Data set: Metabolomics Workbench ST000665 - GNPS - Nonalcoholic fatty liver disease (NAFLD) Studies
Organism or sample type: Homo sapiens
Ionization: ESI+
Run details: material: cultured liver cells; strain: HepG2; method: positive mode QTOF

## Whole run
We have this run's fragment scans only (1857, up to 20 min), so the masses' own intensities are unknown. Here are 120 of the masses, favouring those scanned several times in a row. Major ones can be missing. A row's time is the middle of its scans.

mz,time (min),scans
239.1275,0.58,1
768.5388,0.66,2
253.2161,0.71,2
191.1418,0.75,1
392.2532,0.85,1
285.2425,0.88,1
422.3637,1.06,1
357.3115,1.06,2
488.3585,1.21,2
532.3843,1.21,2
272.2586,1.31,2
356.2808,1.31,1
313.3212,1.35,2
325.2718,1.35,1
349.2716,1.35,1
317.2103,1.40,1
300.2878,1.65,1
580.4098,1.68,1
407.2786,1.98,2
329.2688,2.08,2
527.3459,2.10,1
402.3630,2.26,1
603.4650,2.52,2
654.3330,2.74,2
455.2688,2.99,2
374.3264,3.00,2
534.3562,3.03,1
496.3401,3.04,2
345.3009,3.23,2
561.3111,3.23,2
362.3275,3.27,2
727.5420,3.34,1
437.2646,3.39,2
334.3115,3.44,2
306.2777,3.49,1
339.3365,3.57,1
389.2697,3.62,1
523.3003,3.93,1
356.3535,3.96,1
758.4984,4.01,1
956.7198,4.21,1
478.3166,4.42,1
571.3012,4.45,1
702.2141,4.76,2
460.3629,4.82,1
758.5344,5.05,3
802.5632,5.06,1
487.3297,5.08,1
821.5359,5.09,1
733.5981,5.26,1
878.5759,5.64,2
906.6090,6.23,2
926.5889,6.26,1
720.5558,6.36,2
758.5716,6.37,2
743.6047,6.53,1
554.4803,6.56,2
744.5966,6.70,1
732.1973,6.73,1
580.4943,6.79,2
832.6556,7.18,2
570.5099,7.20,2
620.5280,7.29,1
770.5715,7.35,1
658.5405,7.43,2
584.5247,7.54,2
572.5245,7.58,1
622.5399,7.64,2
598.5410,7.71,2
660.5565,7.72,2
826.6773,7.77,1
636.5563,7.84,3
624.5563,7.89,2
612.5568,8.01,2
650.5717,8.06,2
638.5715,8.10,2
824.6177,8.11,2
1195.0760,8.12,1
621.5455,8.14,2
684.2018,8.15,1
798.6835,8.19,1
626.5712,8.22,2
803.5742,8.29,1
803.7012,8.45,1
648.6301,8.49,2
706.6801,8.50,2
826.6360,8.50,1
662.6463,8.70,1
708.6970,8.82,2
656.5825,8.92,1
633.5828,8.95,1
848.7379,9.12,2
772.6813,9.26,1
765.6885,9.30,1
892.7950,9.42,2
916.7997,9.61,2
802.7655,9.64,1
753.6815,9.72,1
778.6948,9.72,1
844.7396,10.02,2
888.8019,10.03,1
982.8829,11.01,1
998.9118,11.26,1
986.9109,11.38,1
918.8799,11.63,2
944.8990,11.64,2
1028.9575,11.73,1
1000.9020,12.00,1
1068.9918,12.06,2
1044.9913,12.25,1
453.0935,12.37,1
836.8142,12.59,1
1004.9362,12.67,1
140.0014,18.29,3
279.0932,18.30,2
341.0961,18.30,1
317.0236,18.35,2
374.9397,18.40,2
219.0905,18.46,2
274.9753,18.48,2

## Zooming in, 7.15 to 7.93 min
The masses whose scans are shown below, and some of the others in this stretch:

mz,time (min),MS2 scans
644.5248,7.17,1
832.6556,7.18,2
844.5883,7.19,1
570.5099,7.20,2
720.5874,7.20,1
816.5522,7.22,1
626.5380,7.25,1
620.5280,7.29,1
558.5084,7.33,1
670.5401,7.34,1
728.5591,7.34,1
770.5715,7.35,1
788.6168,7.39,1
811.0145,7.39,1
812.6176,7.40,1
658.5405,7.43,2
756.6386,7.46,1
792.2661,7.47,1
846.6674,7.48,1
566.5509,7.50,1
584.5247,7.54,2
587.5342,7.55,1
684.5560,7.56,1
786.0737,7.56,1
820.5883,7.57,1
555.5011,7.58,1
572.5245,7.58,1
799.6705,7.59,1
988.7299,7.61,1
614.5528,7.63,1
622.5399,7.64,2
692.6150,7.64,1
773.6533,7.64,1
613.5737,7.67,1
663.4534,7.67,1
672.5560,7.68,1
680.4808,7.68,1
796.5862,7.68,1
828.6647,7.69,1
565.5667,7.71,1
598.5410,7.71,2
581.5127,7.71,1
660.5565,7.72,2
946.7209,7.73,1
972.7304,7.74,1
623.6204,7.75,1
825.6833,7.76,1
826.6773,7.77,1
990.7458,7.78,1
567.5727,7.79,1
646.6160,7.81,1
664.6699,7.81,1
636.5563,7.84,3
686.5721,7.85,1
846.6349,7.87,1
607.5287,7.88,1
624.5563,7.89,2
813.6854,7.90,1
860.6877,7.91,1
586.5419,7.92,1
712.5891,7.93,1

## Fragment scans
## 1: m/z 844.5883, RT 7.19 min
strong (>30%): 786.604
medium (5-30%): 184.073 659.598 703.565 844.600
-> Ion formula probably C49H83NO8P+.

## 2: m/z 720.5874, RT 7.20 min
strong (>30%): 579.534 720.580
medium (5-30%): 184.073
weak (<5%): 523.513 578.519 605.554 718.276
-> Lipid: PC O-32:0 (C40H82NO7P, [M+H]+).
Assigned peaks: 605.554 = C39H73O4+ | 579.534 = C37H71O4+ | 184.073 = C5H15NO4P+

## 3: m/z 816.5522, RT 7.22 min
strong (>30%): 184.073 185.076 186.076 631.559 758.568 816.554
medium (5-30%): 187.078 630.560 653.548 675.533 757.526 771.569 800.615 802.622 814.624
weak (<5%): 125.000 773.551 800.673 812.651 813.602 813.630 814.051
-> Ion formula probably C47H79NO8P+.

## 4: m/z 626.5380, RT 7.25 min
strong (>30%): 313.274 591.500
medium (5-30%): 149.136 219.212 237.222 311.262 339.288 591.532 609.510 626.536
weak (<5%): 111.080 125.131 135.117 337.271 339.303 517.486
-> Ion formula probably C37H72NO6+.
Assigned peaks: 626.536 = C37H72NO6+ (precursor) | 609.510 = C37H69O6+ (loss of NH3) | 591.500 = C37H67O5+ (loss of H2O + NH3) | 517.486 = C31H65O5+ | 339.288 = C21H39O3+ | 313.274 = C19H37O3+ | 237.222 = C16H29O+ | 219.212 = C16H27+

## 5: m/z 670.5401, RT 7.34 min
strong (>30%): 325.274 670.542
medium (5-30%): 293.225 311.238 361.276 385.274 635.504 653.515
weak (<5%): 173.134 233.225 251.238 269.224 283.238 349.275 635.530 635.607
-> Level 3: DG 17:1_22:6 | C42H68O5 | [M+NH4]+.
Assigned peaks: 670.542 = C42H72NO5+ (precursor) | 653.515 = C42H69O5+ (loss of NH3) | 635.504 = C42H67O4+ (loss of H2O + NH3) | 385.274 = C25H37O3+ | 361.276 = C23H37O3+ | 325.274 = C20H37O3+ | 311.238 = C22H31O+ | 293.225 = C22H29+

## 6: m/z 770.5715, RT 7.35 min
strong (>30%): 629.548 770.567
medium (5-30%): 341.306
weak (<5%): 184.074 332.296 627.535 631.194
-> PE 38:3, C43H80NO8P, [M+H]+; phosphatidylethanolamine by its class-specific fragments.
Assigned peaks: 770.567 = C43H81NO8P+ (precursor) | 341.306 = C21H41O3+

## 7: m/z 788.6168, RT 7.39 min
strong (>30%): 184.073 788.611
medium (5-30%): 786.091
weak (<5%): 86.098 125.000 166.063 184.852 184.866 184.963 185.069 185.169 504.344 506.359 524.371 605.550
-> [M+H]+ of PC 36:1, C44H86NO8P (rule-based lipid annotation).
Assigned peaks: 788.611 = C44H87NO8P+ (precursor) | 605.550 = C39H73O4+ | 524.371 = C26H55NO7P+ | 184.073 = C5H15NO4P+ | 125.000 = C2H6O4P+ | 86.098 = C5H12N+

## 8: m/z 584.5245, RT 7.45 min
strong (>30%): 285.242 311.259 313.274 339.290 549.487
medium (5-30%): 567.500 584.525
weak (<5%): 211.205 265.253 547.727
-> diacylglycerol; DG 32:1; C35H66O5; [M+NH4]+.
Assigned peaks: 584.525 = C35H70NO5+ (precursor) | 567.500 = C35H67O5+ (loss of NH3) | 549.487 = C35H65O4+ (loss of H2O + NH3) | 339.290 = C21H39O3+ | 313.274 = C19H37O3+ | 311.259 = C19H35O3+ | 285.242 = C17H33O3+

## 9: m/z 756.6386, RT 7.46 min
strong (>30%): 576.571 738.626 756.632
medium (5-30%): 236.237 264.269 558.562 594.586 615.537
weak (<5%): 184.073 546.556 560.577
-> Ion C44H86NO8+, likely [M+H]+ of C44H85NO8; structure open. Class: Sphingolipids.
Assigned peaks: 756.632 = C44H86NO8+ (precursor) | 738.626 = C44H84NO7+ (loss of H2O) | 594.586 = C38H76NO3+ | 576.571 = C38H74NO2+ | 558.562 = C38H72NO+ | 264.269 = C18H34N+ | 236.237 = C16H30N+

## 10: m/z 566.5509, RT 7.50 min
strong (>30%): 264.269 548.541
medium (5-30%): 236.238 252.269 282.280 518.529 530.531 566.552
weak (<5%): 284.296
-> ceramide; Cer 18:1;O2/18:0; C36H71NO3; [M+H]+. Double-bond positions are not determined.
Assigned peaks: 566.552 = C36H72NO3+ (precursor) | 548.541 = C36H70NO2+ (loss of H2O) | 530.531 = C36H68NO+ (loss of 2 H2O) | 518.529 = C35H68NO+ (loss of CH4O2) | 282.280 = C18H36NO+ | 264.269 = C18H34N+ | 252.269 = C17H34N+ | 236.238 = C16H30N+

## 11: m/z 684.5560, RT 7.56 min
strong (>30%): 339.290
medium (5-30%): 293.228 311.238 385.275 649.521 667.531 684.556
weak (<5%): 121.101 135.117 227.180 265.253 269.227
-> diacylglycerol; DG 18:1_22:6; C43H70O5; [M+NH4]+. Double-bond positions are not determined.
Assigned peaks: 684.556 = C43H74NO5+ (precursor) | 667.531 = C43H71O5+ (loss of NH3) | 649.521 = C43H69O4+ (loss of H2O + NH3) | 385.275 = C25H37O3+ | 339.290 = C21H39O3+ | 311.238 = C22H31O+ | 293.228 = C22H29+

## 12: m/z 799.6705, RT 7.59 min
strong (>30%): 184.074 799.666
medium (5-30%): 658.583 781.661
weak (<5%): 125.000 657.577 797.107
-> Level 3: SM 41:2;O2 | C46H91N2O6P | [M+H]+.
Assigned peaks: 799.666 = C46H92N2O6P+ (precursor) | 781.661 = C46H90N2O5P+ (loss of H2O) | 184.074 = C5H15NO4P+

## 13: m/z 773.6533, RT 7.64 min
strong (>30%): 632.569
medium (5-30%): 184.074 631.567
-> Lipid SM 39:1;O2 (C44H89N2O6P, [M+H]+); chains and positions are not fixed.
Assigned peaks: 184.074 = C5H15NO4P+

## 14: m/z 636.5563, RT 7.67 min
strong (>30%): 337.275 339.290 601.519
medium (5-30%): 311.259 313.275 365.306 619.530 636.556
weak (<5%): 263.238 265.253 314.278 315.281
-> Lipid: DG 18:1_18:2 (C39H70O5, [M+NH4]+).
Assigned peaks: 636.556 = C39H74NO5+ (precursor) | 619.530 = C39H71O5+ (loss of NH3) | 601.519 = C39H69O4+ (loss of H2O + NH3) | 365.306 = C23H41O3+ | 339.290 = C21H39O3+ | 337.275 = C21H37O3+ | 313.275 = C19H37O3+ | 311.259 = C19H35O3+

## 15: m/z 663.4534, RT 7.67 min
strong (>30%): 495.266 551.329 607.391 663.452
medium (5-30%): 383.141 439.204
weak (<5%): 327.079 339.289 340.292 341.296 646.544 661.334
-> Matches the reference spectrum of Tris(2,4-di-tert-butylphenyl)phosphate. Formula C42H63O4P, ion [M+H]+, structure CC(C)(C)c1ccc(OP(=O)(Oc2ccc(C(C)(C)C)cc2C(C)(C)C)Oc2ccc(C(C)(C)C)cc2C(C)(C)C)c(C(C)(C)C)c1. Compound class: Organic acids and derivatives > Organic phosphoric acids and derivatives.
Assigned peaks: 663.452 = C42H64O4P+ (precursor) | 607.391 = C38H56O4P+ (loss of C4H8) | 551.329 = C34H48O4P+ | 495.266 = C30H40O4P+ | 439.204 = C26H32O4P+ | 383.141 = C22H24O4P+

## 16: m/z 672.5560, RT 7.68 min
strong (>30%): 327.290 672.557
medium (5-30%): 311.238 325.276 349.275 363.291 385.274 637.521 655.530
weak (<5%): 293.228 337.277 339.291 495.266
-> [M+NH4]+ of DG 39:6, C42H70O5 (rule-based lipid annotation). Only the total of carbons and double bonds is known.
Assigned peaks: 672.557 = C42H74NO5+ (precursor) | 655.530 = C42H71O5+ (loss of NH3) | 637.521 = C42H69O4+ (loss of H2O + NH3) | 385.274 = C25H37O3+ | 363.291 = C23H39O3+ | 349.275 = C22H37O3+ | 339.291 = C21H39O3+ | 327.290 = C20H39O3+ | 325.276 = C20H37O3+ | 311.238 = C22H31O+ | 293.228 = C22H29+

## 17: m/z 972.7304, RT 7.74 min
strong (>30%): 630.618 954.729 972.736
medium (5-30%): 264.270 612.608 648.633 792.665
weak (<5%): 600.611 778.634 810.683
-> A weak lead: Hex2Cer 42:2;O2, C54H101NO13, [M+H]+.
Assigned peaks: 972.736 = C54H102NO13+ (precursor) | 954.729 = C54H100NO12+ (loss of H2O) | 810.683 = C48H92NO8+ | 648.633 = C42H82NO3+ | 630.618 = C42H80NO2+ | 612.608 = C42H78NO+ | 264.270 = C18H34N+

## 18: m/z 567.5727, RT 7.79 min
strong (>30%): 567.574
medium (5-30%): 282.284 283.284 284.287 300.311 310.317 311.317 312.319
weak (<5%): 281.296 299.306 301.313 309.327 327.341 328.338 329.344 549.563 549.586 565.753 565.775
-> Ion formula C36H73N2O2+; adduct and structure open. What was isolated is the M+2 isotope of that ion.

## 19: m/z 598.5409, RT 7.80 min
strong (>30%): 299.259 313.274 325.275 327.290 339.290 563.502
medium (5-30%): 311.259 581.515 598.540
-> DG 33:1, C36H68O5, [M+NH4]+; diacylglycerol by its class-specific fragments.
Assigned peaks: 598.540 = C36H72NO5+ (precursor) | 581.515 = C36H69O5+ (loss of NH3) | 563.502 = C36H67O4+ (loss of H2O + NH3) | 339.290 = C21H39O3+ | 327.290 = C20H39O3+ | 325.275 = C20H37O3+ | 313.274 = C19H37O3+ | 311.259 = C19H35O3+ | 299.259 = C18H35O3+

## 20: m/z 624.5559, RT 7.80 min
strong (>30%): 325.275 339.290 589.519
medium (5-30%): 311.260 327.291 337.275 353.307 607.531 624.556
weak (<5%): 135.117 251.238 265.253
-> The fragments point to diacylglycerol: DG 17:1_18:1, C38H70O5, [M+NH4]+. Double-bond positions are not determined.
Assigned peaks: 624.556 = C38H74NO5+ (precursor) | 607.531 = C38H71O5+ (loss of NH3) | 589.519 = C38H69O4+ (loss of H2O + NH3) | 353.307 = C22H41O3+ | 339.290 = C21H39O3+ | 337.275 = C21H37O3+ | 327.291 = C20H39O3+ | 325.275 = C20H37O3+ | 311.260 = C19H35O3+

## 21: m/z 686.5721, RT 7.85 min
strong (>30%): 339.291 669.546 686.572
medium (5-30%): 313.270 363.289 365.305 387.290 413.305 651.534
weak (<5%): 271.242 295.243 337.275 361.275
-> Lipid: DG 40:6 (C43H72O5, [M+NH4]+).
Assigned peaks: 686.572 = C43H76NO5+ (precursor) | 669.546 = C43H73O5+ (loss of NH3) | 651.534 = C43H71O4+ (loss of H2O + NH3) | 413.305 = C27H41O3+ | 387.290 = C25H39O3+ | 365.305 = C23H41O3+ | 363.289 = C23H39O3+ | 339.291 = C21H39O3+ | 295.243 = C22H31+

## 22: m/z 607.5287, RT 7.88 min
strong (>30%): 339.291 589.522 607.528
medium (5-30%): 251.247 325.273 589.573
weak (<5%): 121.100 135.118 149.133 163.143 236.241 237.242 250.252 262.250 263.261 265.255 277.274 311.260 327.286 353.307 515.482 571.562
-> Comes out with scan 20, and together they fit one molecule, C38H70O5, as [M+NH4]+ there and [M+H]+ here. That would make the ion C38H71O5+.
Assigned peaks: 607.528 = C38H71O5+ (precursor) | 589.522 = C38H69O4+ (loss of H2O) | 515.482 = C35H63O2+ (loss of C3H8O3) | 353.307 = C22H41O3+ | 339.291 = C21H39O3+ | 325.273 = C20H37O3+ | 311.260 = C19H35O3+

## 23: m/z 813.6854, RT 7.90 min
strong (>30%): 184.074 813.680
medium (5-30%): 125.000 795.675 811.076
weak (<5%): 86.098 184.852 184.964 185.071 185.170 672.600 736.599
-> Fragments are those of a sphingomyelin. Mass fits SM 42:2;O2, C47H93N2O6P, as [M+H]+.
Assigned peaks: 813.680 = C47H94N2O6P+ (precursor) | 795.675 = C47H92N2O5P+ (loss of H2O) | 185.071 = C11H9N2O+ | 184.074 = C5H15NO4P+ | 125.000 = C2H6O4P+

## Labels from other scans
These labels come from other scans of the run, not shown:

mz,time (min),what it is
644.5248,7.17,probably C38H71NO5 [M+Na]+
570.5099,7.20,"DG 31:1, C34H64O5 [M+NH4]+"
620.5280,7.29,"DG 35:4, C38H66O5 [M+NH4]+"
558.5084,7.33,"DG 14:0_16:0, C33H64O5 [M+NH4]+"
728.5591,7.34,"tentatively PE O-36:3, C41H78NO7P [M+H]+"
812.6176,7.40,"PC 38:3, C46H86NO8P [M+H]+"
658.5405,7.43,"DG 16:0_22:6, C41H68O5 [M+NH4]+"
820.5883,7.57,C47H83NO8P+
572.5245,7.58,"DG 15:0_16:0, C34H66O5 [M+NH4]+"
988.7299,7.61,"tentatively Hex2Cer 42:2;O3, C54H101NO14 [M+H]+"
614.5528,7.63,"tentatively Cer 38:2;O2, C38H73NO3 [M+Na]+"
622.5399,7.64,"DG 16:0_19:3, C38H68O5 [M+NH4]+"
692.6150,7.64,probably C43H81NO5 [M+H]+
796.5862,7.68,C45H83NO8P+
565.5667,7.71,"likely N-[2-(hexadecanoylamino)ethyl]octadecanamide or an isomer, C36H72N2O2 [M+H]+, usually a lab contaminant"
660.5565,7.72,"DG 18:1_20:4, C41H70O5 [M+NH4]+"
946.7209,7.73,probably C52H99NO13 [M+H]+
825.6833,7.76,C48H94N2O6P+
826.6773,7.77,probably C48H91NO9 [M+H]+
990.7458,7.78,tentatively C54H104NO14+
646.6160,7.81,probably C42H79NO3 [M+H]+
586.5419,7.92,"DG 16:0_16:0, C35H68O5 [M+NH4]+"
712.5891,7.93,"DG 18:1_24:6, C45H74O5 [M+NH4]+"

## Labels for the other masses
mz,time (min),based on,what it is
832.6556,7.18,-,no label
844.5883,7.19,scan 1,tentatively C49H83NO8P+
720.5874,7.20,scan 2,"PC O-32:0, C40H82NO7P [M+H]+"
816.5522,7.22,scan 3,tentatively C47H79NO8P+
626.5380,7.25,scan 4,tentatively C37H72NO6+
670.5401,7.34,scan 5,"DG 17:1_22:6, C42H68O5 [M+NH4]+"
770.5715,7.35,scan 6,"PE 38:3, C43H80NO8P [M+H]+"
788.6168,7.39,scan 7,"PC 36:1, C44H86NO8P [M+H]+"
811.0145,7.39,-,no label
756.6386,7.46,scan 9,probably C44H85NO8 [M+H]+
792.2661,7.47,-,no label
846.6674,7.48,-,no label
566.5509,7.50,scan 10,"Cer 18:1;O2/18:0, C36H71NO3 [M+H]+"
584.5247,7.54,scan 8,"DG 32:1, C35H66O5 [M+NH4]+"
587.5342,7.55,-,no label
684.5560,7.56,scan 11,"DG 18:1_22:6, C43H70O5 [M+NH4]+"
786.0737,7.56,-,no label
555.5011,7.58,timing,probably [M+H]+ of the molecule that gives 572.5245 (DG 15:0_16:0)
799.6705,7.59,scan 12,"SM 41:2;O2, C46H91N2O6P [M+H]+"
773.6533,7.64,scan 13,"SM 39:1;O2, C44H89N2O6P [M+H]+"
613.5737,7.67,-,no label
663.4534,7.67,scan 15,"putatively Tris(2,4-di-tert-butylphenyl)phosphate, C42H63O4P [M+H]+, usually a lab contaminant"
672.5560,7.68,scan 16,"DG 39:6, C42H70O5 [M+NH4]+"
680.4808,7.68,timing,"probably [M+NH4]+ of the molecule that gives 663.4534 (putatively Tris(2,4-di-tert-butylphenyl)phosphate), usually a lab contaminant"
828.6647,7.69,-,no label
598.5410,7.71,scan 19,"DG 33:1, C36H68O5 [M+NH4]+"
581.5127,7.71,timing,probably [M+H]+ of the molecule that gives 598.5410 (DG 33:1)
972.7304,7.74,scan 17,"tentatively Hex2Cer 42:2;O2, C54H101NO13 [M+H]+"
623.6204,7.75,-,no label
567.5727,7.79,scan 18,perhaps an isotope peak of C36H73N2O2+
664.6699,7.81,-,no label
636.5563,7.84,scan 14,"DG 18:1_18:2, C39H70O5 [M+NH4]+"
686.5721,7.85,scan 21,"DG 40:6, C43H72O5 [M+NH4]+"
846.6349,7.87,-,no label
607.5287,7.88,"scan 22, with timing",probably [M+H]+ of the molecule that gives 624.5563 (DG 17:1_18:1)
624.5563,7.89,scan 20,"DG 17:1_18:1, C38H70O5 [M+NH4]+"
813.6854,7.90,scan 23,"SM 42:2;O2, C47H93N2O6P [M+H]+"
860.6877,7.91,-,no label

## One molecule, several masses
- At 7.58 min, 2 masses probably come from one molecule, DG 15:0_16:0 (C34H66O5): 572.5245 [M+NH4]+ and 555.5011 [M+H]+.
- At 7.67 min, 2 masses probably come from one molecule, putatively Tris(2,4-di-tert-butylphenyl)phosphate (C42H63O4P), usually a lab contaminant: 663.4534 [M+H]+ and 680.4808 [M+NH4]+.
- At 7.71 min, 2 masses probably come from one molecule, DG 33:1 (C36H68O5): 598.5410 [M+NH4]+ and 581.5127 [M+H]+.
- At 7.89 min, 2 masses probably come from one molecule, DG 17:1_18:1 (C38H70O5): 624.5563 [M+NH4]+ and 607.5287 [M+H]+.